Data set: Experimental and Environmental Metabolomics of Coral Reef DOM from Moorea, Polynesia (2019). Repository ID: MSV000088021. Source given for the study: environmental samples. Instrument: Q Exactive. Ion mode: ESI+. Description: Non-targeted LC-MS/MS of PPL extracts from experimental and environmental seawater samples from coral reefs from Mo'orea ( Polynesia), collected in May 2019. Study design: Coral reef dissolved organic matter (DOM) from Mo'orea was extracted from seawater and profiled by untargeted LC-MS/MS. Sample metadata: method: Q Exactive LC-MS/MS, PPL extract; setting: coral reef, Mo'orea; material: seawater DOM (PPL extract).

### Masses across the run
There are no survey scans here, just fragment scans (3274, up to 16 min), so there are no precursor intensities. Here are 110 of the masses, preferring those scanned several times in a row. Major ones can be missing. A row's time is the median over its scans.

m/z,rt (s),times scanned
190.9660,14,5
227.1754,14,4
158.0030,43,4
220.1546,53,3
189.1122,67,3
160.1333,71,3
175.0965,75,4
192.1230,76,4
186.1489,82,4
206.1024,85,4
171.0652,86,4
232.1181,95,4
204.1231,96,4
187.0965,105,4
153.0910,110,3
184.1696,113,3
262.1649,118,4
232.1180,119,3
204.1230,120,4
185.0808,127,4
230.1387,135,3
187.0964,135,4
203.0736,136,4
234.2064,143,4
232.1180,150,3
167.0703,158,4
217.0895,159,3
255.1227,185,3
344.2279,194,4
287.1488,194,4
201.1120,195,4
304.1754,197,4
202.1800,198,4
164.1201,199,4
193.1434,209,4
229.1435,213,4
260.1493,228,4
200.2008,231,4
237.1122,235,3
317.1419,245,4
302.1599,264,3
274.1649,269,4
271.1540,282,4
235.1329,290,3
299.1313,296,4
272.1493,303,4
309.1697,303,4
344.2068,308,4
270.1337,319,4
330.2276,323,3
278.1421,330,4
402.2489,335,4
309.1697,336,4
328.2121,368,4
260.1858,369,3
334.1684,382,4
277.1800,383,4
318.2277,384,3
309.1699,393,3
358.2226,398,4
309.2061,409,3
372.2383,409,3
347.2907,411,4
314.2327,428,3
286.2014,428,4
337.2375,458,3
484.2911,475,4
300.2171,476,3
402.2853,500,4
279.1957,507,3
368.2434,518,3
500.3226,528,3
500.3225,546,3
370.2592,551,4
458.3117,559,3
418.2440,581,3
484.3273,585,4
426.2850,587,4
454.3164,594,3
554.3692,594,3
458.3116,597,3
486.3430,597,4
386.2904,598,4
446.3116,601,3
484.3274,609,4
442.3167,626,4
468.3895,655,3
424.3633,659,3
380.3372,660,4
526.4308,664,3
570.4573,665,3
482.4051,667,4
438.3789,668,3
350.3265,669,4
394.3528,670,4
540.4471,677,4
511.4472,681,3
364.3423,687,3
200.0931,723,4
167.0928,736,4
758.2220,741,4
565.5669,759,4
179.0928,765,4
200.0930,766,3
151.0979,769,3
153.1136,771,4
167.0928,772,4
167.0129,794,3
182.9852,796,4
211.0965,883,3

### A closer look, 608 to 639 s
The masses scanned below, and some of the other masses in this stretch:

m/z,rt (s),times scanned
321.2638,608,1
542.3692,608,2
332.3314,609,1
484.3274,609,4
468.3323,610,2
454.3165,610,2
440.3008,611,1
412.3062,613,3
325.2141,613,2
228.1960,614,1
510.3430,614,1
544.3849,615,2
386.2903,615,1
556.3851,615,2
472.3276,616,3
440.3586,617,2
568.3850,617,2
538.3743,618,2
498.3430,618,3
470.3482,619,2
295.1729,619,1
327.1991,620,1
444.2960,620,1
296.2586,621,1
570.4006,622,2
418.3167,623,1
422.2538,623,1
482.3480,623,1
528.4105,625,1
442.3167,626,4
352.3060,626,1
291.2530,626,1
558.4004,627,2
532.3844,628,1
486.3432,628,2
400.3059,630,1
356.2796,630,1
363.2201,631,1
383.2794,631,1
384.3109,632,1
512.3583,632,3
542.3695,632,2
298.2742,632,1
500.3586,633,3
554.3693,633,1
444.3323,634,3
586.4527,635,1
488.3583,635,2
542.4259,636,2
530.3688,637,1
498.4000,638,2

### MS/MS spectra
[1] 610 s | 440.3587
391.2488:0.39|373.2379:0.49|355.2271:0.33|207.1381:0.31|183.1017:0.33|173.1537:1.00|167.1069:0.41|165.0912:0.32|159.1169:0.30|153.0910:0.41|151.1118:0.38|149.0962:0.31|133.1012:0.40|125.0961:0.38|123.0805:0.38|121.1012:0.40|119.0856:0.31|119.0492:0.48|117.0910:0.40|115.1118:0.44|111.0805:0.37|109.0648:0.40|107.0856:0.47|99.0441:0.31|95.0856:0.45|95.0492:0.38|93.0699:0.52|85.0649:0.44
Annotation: Ion C22H50NO7+, likely [M+NH4]+ of C22H46O7; structure open. (p = 0.73).
Annotated peaks: 85.0649 C5H9O+ | 93.0699 C7H9+ | 95.0492 C6H7O+ | 95.0856 C7H11+ | 99.0441 C5H7O2+ | 107.0856 C8H11+ | 109.0648 C7H9O+ | 111.0805 C7H11O+ | 115.1118 C7H15O+ | 117.0910 C6H13O2+ | 119.0492 C8H7O+ | 119.0856 C9H11+ | 173.1537 C10H21O2+ | 183.1017 C10H15O3+ | 207.1381 C13H19O2+

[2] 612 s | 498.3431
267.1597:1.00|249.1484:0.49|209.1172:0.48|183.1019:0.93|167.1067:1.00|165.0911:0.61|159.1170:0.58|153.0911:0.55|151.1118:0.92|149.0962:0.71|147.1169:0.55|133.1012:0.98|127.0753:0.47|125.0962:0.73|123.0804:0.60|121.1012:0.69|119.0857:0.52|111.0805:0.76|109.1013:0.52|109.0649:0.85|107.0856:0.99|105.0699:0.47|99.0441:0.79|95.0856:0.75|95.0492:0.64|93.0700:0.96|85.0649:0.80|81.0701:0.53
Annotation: Ion C27H48NO7+, likely [M+NH4]+ of C27H44O7; structure open. (p = 0.96).
Annotated peaks: 81.0701 C6H9+ | 85.0649 C5H9O+ | 93.0700 C7H9+ | 95.0492 C6H7O+ | 95.0856 C7H11+ | 99.0441 C5H7O2+ | 105.0699 C8H9+ | 107.0856 C8H11+ | 109.0649 C7H9O+ | 109.1013 C8H13+ | 111.0805 C7H11O+ | 119.0857 C9H11+ | 183.1019 C10H15O3+ | 209.1172 C12H17O3+ | 249.1484 C15H21O3+ | 267.1597 C15H23O4+

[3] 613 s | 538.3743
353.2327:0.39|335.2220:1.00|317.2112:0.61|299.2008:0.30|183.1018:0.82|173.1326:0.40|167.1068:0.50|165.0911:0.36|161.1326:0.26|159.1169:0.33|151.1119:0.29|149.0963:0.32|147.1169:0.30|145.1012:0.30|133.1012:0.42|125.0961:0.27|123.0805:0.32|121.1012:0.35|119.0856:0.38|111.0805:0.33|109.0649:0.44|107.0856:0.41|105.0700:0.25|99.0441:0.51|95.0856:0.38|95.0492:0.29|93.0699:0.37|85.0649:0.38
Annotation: Ion C30H52NO7+, likely [M+NH4]+ of C30H48O7; structure open. (p = 0.91).
Annotated peaks: 85.0649 C5H9O+ | 93.0699 C7H9+ | 95.0492 C6H7O+ | 95.0856 C7H11+ | 99.0441 C5H7O2+ | 105.0700 C8H9+ | 107.0856 C8H11+ | 109.0649 C7H9O+ | 111.0805 C7H11O+ | 119.0856 C9H11+ | 161.1326 C12H17+ | 173.1326 C13H17+ | 183.1018 C10H15O3+ | 317.2112 C20H29O3+ | 335.2220 C20H31O4+ | 353.2327 C20H33O5+ (C10H19NO2 lost)

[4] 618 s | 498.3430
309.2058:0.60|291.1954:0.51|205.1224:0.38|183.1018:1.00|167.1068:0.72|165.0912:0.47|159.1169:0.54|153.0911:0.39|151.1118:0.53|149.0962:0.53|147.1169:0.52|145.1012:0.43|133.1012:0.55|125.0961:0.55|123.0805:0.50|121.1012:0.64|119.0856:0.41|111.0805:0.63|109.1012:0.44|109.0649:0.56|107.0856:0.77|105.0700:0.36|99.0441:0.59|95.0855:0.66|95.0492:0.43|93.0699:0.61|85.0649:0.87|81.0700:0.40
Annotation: The ion is C27H48NO7+. (p = 0.98).
Annotated peaks: 81.0700 C6H9+ | 85.0649 C5H9O+ | 93.0699 C7H9+ | 95.0492 C6H7O+ | 95.0855 C7H11+ | 99.0441 C5H7O2+ | 105.0700 C8H9+ | 107.0856 C8H11+ | 109.0649 C7H9O+ | 109.1012 C8H13+ | 111.0805 C7H11O+ | 119.0856 C9H11+ | 183.1018 C10H15O3+ | 205.1224 C13H17O2+ | 291.1954 C18H27O3+ | 309.2058 C18H29O4+ (C9H19NO3 lost)

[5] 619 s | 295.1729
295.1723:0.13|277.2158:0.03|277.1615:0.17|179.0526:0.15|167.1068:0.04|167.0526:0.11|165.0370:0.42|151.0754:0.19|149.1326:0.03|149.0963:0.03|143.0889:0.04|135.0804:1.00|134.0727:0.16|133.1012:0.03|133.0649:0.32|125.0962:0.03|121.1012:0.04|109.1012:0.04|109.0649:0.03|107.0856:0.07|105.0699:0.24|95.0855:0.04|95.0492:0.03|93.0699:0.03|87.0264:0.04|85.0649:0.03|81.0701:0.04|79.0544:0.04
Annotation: Tentative composition C17H27O2S+. (p = 0.79).
Annotated peaks: 95.0855 C7H11+ | 105.0699 C8H9+ (C9H18O2S lost) | 107.0856 C8H11+ (C9H16O2S lost) | 133.0649 C9H9O+ (C8H18OS lost) | 134.0727 C9H10O+• | 151.0754 C9H11O2+ (C8H16S lost) | 165.0370 C9H9OS+ (C8H18O lost) | 167.0526 C9H11OS+ (C8H16O lost) | 179.0526 C10H11OS+ (C7H16O lost) | 277.1615 C17H25OS+ (H2O lost) | 295.1723 C17H27O2S+ precursor

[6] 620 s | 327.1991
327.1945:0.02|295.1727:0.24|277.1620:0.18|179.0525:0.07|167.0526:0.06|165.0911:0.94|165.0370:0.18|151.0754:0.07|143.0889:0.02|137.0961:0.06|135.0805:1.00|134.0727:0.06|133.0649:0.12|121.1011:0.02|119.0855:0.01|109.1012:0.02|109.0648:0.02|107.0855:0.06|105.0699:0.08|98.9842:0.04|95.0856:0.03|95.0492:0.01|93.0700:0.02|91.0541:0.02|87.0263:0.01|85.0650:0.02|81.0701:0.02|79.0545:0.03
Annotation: The ion is C18H31O3S+. (p = 0.92).
Annotated peaks: 105.0699 C8H9+ | 107.0855 C8H11+ | 133.0649 C9H9O+ | 151.0754 C9H11O2+ (C9H20OS lost) | 165.0370 C9H9OS+ | 167.0526 C9H11OS+ (C9H20O2 lost) | 179.0525 C10H11OS+ | 277.1620 C17H25OS+ | 295.1727 C17H27O2S+ (CH4O lost)

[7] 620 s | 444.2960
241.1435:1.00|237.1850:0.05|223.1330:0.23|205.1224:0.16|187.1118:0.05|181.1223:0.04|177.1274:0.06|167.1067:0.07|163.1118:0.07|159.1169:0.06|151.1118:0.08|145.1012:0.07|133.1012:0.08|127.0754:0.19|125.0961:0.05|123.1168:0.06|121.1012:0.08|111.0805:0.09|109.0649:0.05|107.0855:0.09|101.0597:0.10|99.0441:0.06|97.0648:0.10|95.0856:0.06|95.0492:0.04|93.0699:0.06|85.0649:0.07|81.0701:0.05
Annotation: The ion is C23H42NO7+. (p = 0.97).
Annotated peaks: 81.0701 C6H9+ | 85.0649 C5H9O+ | 93.0699 C7H9+ | 95.0492 C6H7O+ | 95.0856 C7H11+ | 97.0648 C6H9O+ | 99.0441 C5H7O2+ | 101.0597 C5H9O2+ | 107.0855 C8H11+ | 109.0649 C7H9O+ | 111.0805 C7H11O+ | 123.1168 C9H15+ | 163.1118 C11H15O+ | 177.1274 C12H17O+ | 181.1223 C11H17O2+ | 187.1118 C13H15O+ | 205.1224 C13H17O2+ | 223.1330 C13H19O3+ | 237.1850 C15H25O2+ | 241.1435 C13H21O4+

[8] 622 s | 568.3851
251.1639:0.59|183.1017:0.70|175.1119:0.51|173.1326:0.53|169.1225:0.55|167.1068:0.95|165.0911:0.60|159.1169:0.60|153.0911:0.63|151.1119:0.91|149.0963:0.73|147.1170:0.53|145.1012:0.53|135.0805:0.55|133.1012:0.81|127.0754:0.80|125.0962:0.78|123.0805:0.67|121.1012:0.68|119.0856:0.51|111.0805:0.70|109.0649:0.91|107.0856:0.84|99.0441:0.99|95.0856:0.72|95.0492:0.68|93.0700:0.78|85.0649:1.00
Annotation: Ion C31H54NO8+, likely [M+NH4]+ of C31H50O8; structure open. (p = 0.80).
Annotated peaks: 85.0649 C5H9O+ | 93.0700 C7H9+ | 95.0492 C6H7O+ | 95.0856 C7H11+ | 99.0441 C5H7O2+ | 107.0856 C8H11+ | 109.0649 C7H9O+ | 111.0805 C7H11O+ | 119.0856 C9H11+ | 169.1225 C10H17O2+ | 173.1326 C13H17+ | 175.1119 C12H15O+ | 183.1017 C10H15O3+ | 251.1639 C15H23O3+

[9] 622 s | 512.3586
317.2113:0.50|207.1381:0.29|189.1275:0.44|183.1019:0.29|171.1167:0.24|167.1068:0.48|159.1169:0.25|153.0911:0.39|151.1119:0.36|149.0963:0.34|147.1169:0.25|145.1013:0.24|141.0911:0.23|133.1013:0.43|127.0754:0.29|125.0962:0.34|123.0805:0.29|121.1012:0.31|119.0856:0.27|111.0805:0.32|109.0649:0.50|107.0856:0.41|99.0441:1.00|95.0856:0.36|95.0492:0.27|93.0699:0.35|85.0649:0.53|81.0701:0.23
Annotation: Ion C28H50NO7+, likely [M+NH4]+ of C28H46O7; structure open. (p = 0.88).
Annotated peaks: 81.0701 C6H9+ | 85.0649 C5H9O+ | 93.0699 C7H9+ | 95.0492 C6H7O+ | 95.0856 C7H11+ | 99.0441 C5H7O2+ | 107.0856 C8H11+ | 109.0649 C7H9O+ | 111.0805 C7H11O+ | 119.0856 C9H11+ | 141.0911 C8H13O2+ | 171.1167 C13H15+ | 183.1019 C10H15O3+ | 189.1275 C13H17O+ | 207.1381 C13H19O2+

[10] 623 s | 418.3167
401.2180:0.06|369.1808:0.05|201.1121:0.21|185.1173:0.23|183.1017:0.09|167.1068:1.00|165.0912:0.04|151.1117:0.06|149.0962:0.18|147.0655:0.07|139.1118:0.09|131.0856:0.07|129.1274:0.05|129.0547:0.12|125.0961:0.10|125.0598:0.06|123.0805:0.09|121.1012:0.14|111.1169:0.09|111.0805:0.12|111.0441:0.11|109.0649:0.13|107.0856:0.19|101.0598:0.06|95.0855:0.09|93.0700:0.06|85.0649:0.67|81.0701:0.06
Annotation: Ion C22H44NO6+, likely [M+NH4]+ of C22H40O6; structure open. (p = 0.94).
Annotated peaks: 81.0701 C6H9+ | 85.0649 C5H9O+ | 93.0700 C7H9+ | 95.0855 C7H11+ | 101.0598 C5H9O2+ | 107.0856 C8H11+ | 109.0649 C7H9O+ | 111.0441 C6H7O2+ | 111.0805 C7H11O+ | 111.1169 C8H15+ | 125.0598 C7H9O2+ | 129.0547 C6H9O3+ | 129.1274 C8H17O+ | 139.1118 C9H15O+ | 147.0655 C6H11O4+ | 183.1017 C10H15O3+ | 185.1173 C10H17O3+ | 201.1121 C10H17O4+

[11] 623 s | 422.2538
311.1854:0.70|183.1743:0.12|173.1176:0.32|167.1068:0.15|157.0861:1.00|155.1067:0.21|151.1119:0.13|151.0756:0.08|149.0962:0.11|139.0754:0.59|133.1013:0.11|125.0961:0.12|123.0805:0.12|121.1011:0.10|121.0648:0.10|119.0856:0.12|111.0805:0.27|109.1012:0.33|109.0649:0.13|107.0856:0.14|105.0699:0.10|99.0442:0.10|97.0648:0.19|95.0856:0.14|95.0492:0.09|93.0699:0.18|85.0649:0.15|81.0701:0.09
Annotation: The ion is C23H36NO6+. (p = 0.97).
Annotated peaks: 81.0701 C6H9+ | 85.0649 C5H9O+ | 93.0699 C7H9+ | 95.0492 C6H7O+ | 95.0856 C7H11+ | 97.0648 C6H9O+ | 99.0442 C5H7O2+ | 105.0699 C8H9+ | 107.0856 C8H11+ | 109.0649 C7H9O+ | 109.1012 C8H13+ | 111.0805 C7H11O+ | 119.0856 C9H11+ | 139.0754 C8H11O2+ | 151.0756 C9H11O2+ | 155.1067 C9H15O2+ | 157.0861 C8H13O3+ | 173.1176 C9H17O3+ | 183.1743 C12H23O+ | 311.1854 C17H27O5+ (C6H9NO lost)

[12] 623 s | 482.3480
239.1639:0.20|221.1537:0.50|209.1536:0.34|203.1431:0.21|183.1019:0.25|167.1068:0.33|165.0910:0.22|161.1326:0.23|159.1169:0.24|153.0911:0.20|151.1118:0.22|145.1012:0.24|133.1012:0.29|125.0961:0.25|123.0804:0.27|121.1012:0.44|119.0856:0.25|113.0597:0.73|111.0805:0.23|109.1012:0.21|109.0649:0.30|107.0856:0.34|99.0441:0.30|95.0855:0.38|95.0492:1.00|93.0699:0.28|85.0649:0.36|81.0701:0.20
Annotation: The ion is C27H48NO6+. (p = 0.99).
Annotated peaks: 81.0701 C6H9+ | 85.0649 C5H9O+ | 93.0699 C7H9+ | 95.0492 C6H7O+ | 95.0855 C7H11+ | 99.0441 C5H7O2+ | 107.0856 C8H11+ | 109.0649 C7H9O+ | 109.1012 C8H13+ | 111.0805 C7H11O+ | 113.0597 C6H9O2+ | 119.0856 C9H11+ | 161.1326 C12H17+ | 183.1019 C10H15O3+ | 203.1431 C14H19O+ | 209.1536 C13H21O2+ | 221.1537 C14H21O2+ | 239.1639 C14H23O3+

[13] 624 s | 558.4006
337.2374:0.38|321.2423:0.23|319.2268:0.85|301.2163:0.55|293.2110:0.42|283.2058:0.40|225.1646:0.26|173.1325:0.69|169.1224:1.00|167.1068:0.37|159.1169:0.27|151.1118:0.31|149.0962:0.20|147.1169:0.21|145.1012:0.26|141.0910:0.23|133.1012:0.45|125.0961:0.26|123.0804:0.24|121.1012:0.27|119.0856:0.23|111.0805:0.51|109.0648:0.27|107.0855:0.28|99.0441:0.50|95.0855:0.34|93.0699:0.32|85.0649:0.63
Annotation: Tentative composition C30H56NO8+. (p = 0.75).
Annotated peaks: 85.0649 C5H9O+ | 93.0699 C7H9+ | 95.0855 C7H11+ | 99.0441 C5H7O2+ | 107.0855 C8H11+ | 109.0648 C7H9O+ | 111.0805 C7H11O+ | 119.0856 C9H11+ | 141.0910 C8H13O2+ | 169.1224 C10H17O2+ | 173.1325 C13H17+ | 225.1646 C17H21+ | 283.2058 C20H27O+ | 293.2110 C18H29O3+ | 301.2163 C20H29O2+ | 321.2423 C20H33O3+ | 337.2374 C20H33O4+

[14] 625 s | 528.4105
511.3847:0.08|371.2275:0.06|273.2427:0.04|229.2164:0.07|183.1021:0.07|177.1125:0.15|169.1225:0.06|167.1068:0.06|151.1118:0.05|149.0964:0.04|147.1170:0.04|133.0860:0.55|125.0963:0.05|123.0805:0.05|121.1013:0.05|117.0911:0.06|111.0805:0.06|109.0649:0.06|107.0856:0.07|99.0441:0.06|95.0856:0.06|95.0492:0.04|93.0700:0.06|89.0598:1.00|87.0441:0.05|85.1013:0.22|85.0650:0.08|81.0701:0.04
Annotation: Ion C26H58NO9+, likely [M+NH4]+ of C26H54O9; structure open. (p = 0.96).
Structure candidates for C26H54O9 [M+NH4]+, most likely first: CCCCCCCCCCOCCOCCOCCOCCOCCOCCOCCOCCO: 46% | CC(C)CCCCCCCOCCOCCOCCOCCOCCOCCOCCOCCO: 5% | something else: 49%
Annotated peaks: 81.0701 C6H9+ | 85.0650 C5H9O+ | 85.1013 C6H13+ | 87.0441 C4H7O2+ | 89.0598 C4H9O2+ | 93.0700 C7H9+ | 95.0492 C6H7O+ | 95.0856 C7H11+ | 99.0441 C5H7O2+ | 107.0856 C8H11+ | 109.0649 C7H9O+ | 111.0805 C7H11O+ | 117.0911 C6H13O2+ | 169.1225 C10H17O2+ | 177.1125 C8H17O4+ | 183.1021 C10H15O3+ | 229.2164 C14H29O2+ | 273.2427 C16H33O3+ | 371.2275 C16H35O9+ (C10H23N lost) | 511.3847 C26H55O9+ (NH3 lost)

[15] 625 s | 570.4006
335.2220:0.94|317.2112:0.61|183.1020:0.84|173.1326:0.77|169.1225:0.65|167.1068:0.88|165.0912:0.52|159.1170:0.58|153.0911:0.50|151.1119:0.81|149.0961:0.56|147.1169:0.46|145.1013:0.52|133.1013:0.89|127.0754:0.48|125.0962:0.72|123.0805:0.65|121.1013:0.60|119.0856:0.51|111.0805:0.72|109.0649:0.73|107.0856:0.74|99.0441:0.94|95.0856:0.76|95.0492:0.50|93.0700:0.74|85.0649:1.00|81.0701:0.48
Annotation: Tentative composition C31H56NO8+. (p = 0.56).
Annotated peaks: 81.0701 C6H9+ | 85.0649 C5H9O+ | 93.0700 C7H9+ | 95.0492 C6H7O+ | 95.0856 C7H11+ | 99.0441 C5H7O2+ | 107.0856 C8H11+ | 109.0649 C7H9O+ | 111.0805 C7H11O+ | 119.0856 C9H11+ | 169.1225 C10H17O2+ | 173.1326 C13H17+ | 183.1020 C10H15O3+ | 335.2220 C20H31O4+

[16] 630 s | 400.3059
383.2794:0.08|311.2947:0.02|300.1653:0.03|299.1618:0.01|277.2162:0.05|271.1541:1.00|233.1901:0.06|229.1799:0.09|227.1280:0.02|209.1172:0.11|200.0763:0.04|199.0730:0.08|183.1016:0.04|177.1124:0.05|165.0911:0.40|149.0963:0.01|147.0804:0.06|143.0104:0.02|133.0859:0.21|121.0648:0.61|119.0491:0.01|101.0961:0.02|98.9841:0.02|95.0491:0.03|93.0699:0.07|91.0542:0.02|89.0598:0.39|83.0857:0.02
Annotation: [M+NH4]+ of C22H38O5; a weak lead is Triton X-45(n=4), CC(C)(C)CC(C)(C)c1ccc(OCCOCCOCCOCCO)cc1 or something close to it. (p = 0.51).
Structure candidates for C22H38O5 [M+NH4]+, most likely first: Triton X-45(n=4), CC(C)(C)CC(C)(C)c1ccc(OCCOCCOCCOCCO)cc1: 35% | something else: 65%
Annotated peaks: 93.0699 C7H9+ | 147.0804 C10H11O+ | 183.1016 C10H15O3+ | 209.1172 C12H17O3+ | 229.1799 C13H25O3+ (C9H17NO2 lost) | 271.1541 C14H23O5+ (C8H19N lost) | 383.2794 C22H39O5+ (NH3 lost)

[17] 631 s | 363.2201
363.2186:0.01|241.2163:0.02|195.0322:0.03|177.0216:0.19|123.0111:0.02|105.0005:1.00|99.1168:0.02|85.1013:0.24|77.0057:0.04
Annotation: Ion C18H35O5S+, likely [M+H]+ of C18H34O5S; structure open. (p = 0.98). Likely class: Carboxylic acids and derivatives.
Structure candidates for C18H34O5S [M+H]+, most likely first: CCCCCCCCCCCCOC(=O)CCS(=O)CCC(=O)O (in silico): 12% | something else: 88%
Annotated peaks: 85.1013 C6H13+ | 105.0005 C3H5O2S+ | 177.0216 C6H9O4S+ (C12H26O lost) | 363.2186 C18H35O5S+ precursor

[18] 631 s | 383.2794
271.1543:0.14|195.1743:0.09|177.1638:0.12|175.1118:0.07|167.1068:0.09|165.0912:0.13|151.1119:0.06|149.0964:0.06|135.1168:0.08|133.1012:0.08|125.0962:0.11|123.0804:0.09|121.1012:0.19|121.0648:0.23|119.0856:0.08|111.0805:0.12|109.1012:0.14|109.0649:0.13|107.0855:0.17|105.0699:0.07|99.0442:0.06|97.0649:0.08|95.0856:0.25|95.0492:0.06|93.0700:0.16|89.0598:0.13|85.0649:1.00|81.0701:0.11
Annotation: Elutes with scan 16, and together they fit one molecule, C22H38O5, as [M+NH4]+ there and [M+H]+ here. So this ion is probably C22H39O5+.
Annotated peaks: 81.0701 C6H9+ | 85.0649 C5H9O+ | 93.0700 C7H9+ | 95.0492 C6H7O+ | 95.0856 C7H11+ | 97.0649 C6H9O+ | 99.0442 C5H7O2+ | 105.0699 C8H9+ | 107.0855 C8H11+ | 109.0649 C7H9O+ | 109.1012 C8H13+ | 111.0805 C7H11O+ | 119.0856 C9H11+ | 135.1168 C10H15+ | 175.1118 C12H15O+ | 177.1638 C13H21+ | 195.1743 C13H23O+ (C9H16O4 lost) | 271.1543 C14H23O5+ (C8H16 lost)

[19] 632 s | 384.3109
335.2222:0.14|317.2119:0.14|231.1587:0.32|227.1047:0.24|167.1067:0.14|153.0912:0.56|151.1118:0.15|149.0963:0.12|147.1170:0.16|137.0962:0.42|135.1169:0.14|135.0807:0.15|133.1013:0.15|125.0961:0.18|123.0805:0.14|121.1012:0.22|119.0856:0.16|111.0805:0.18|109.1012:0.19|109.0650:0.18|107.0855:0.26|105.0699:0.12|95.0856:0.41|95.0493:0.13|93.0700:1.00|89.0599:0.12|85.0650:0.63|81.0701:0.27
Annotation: Ion C22H42NO4+, likely [M+NH4]+ of C22H38O4; structure open. (p = 0.91).
Annotated peaks: 81.0701 C6H9+ | 85.0650 C5H9O+ | 93.0700 C7H9+ | 95.0493 C6H7O+ | 95.0856 C7H11+ | 105.0699 C8H9+ | 107.0855 C8H11+ | 109.0650 C7H9O+ | 109.1012 C8H13+ | 111.0805 C7H11O+ | 119.0856 C9H11+ | 135.1169 C10H15+ | 231.1587 C12H23O4+ (C10H19N lost)

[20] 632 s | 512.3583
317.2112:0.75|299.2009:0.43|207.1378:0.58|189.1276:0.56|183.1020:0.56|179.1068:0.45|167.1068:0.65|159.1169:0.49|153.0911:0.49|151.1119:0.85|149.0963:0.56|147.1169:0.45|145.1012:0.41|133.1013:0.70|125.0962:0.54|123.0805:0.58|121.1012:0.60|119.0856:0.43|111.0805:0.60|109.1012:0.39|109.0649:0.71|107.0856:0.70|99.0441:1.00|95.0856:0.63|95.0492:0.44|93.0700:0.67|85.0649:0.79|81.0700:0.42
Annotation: Ion C28H50NO7+, likely [M+NH4]+ of C28H46O7; structure open. (p = 0.88).
Annotated peaks: 81.0700 C6H9+ | 85.0649 C5H9O+ | 93.0700 C7H9+ | 95.0492 C6H7O+ | 95.0856 C7H11+ | 99.0441 C5H7O2+ | 107.0856 C8H11+ | 109.0649 C7H9O+ | 109.1012 C8H13+ | 111.0805 C7H11O+ | 119.0856 C9H11+ | 179.1068 C11H15O2+ | 183.1020 C10H15O3+ | 189.1276 C13H17O+ | 207.1378 C13H19O2+

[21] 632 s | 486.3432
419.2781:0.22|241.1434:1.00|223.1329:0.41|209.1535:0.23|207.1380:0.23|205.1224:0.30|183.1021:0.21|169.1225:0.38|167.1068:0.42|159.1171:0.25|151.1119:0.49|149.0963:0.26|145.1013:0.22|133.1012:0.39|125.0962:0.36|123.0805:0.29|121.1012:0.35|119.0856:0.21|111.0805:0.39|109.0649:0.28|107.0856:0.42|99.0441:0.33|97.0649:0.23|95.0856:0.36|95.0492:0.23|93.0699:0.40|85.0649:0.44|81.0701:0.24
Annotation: Ion C26H48NO7+, likely [M+NH4]+ of C26H44O7; structure open. (p = 0.93).
Annotated peaks: 81.0701 C6H9+ | 85.0649 C5H9O+ | 93.0699 C7H9+ | 95.0492 C6H7O+ | 95.0856 C7H11+ | 97.0649 C6H9O+ | 99.0441 C5H7O2+ | 107.0856 C8H11+ | 109.0649 C7H9O+ | 111.0805 C7H11O+ | 119.0856 C9H11+ | 169.1225 C10H17O2+ | 183.1021 C10H15O3+ | 205.1224 C13H17O2+ | 207.1380 C13H19O2+ | 209.1535 C13H21O2+ | 223.1329 C13H19O3+ | 241.1434 C13H21O4+

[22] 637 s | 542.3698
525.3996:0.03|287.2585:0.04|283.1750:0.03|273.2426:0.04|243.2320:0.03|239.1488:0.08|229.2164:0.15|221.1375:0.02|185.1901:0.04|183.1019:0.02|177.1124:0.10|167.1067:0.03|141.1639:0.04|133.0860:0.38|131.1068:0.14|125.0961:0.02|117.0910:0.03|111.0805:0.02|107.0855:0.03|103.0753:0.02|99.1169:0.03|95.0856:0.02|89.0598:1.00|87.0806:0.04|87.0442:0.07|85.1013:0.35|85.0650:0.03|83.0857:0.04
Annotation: Ion C29H52NO8+, likely [M+NH4]+ of C29H48O8; structure open. This scan alone may not settle the call. (p = 0.76).
Annotated peaks: 83.0857 C6H11+ | 85.1013 C6H13+ | 87.0442 C4H7O2+ | 87.0806 C5H11O+ | 131.1068 C7H15O2+ | 229.2164 C14H29O2+ | 239.1488 C10H23O6+ | 273.2426 C16H33O3+

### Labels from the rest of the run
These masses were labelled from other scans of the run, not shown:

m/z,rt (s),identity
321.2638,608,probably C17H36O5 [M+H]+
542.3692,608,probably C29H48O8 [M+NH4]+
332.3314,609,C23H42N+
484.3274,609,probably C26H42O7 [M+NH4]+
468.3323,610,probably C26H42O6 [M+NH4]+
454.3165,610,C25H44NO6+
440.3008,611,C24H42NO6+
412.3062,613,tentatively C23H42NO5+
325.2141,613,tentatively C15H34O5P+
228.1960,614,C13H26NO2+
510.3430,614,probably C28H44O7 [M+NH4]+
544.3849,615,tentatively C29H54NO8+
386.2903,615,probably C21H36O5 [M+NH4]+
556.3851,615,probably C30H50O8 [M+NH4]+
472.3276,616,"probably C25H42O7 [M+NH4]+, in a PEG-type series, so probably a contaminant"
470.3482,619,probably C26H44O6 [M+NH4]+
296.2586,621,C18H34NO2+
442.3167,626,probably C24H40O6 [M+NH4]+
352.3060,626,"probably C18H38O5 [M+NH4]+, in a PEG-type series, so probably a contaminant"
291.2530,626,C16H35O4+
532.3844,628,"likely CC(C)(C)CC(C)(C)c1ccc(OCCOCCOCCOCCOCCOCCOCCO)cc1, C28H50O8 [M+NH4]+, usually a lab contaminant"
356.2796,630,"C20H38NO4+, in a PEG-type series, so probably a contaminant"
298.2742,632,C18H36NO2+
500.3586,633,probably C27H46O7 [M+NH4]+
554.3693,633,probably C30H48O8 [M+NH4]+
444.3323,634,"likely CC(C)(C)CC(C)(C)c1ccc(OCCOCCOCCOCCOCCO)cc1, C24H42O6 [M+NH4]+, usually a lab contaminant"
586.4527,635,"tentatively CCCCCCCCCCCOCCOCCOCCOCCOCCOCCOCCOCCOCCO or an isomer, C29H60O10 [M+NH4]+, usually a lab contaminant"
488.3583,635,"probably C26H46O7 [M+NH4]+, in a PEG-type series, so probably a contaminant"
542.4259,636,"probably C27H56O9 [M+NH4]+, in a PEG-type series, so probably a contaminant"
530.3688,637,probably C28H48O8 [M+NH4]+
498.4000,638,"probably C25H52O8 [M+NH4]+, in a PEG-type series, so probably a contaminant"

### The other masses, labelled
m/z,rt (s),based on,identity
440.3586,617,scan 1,"probably C22H46O7 [M+NH4]+, in a PEG-type series, so probably a contaminant"
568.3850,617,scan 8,probably C31H50O8 [M+NH4]+
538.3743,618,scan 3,probably C30H48O7 [M+NH4]+
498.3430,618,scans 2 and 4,probably C27H44O7 [M+NH4]+
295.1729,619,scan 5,tentatively C17H27O2S+
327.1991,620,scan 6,C18H31O3S+
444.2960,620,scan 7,C23H42NO7+
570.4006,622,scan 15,tentatively C31H56NO8+
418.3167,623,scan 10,probably C22H40O6 [M+NH4]+
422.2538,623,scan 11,C23H36NO6+
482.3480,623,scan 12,C27H48NO6+
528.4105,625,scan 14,"probably C26H54O9 [M+NH4]+, in a PEG-type series, so probably a contaminant"
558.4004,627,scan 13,tentatively C30H56NO8+
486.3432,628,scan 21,probably C26H44O7 [M+NH4]+
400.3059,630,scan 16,"tentatively Triton X-45(n=4) or an isomer, C22H38O5 [M+NH4]+, usually a lab contaminant"
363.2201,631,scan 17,probably C18H34O5S [M+H]+
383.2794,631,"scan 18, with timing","probably [M+H]+ of the molecule that gives 400.3059 (tentatively Triton X-45(n=4) or an isomer), usually a lab contaminant"
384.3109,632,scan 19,probably C22H38O4 [M+NH4]+
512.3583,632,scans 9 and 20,probably C28H46O7 [M+NH4]+
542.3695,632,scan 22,probably C29H48O8 [M+NH4]+

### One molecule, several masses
- At 630 s, 2 masses probably come from one molecule, tentatively Triton X-45(n=4) or an isomer (C22H38O5), usually a lab contaminant: 400.3059 [M+NH4]+ and 383.2794 [M+H]+.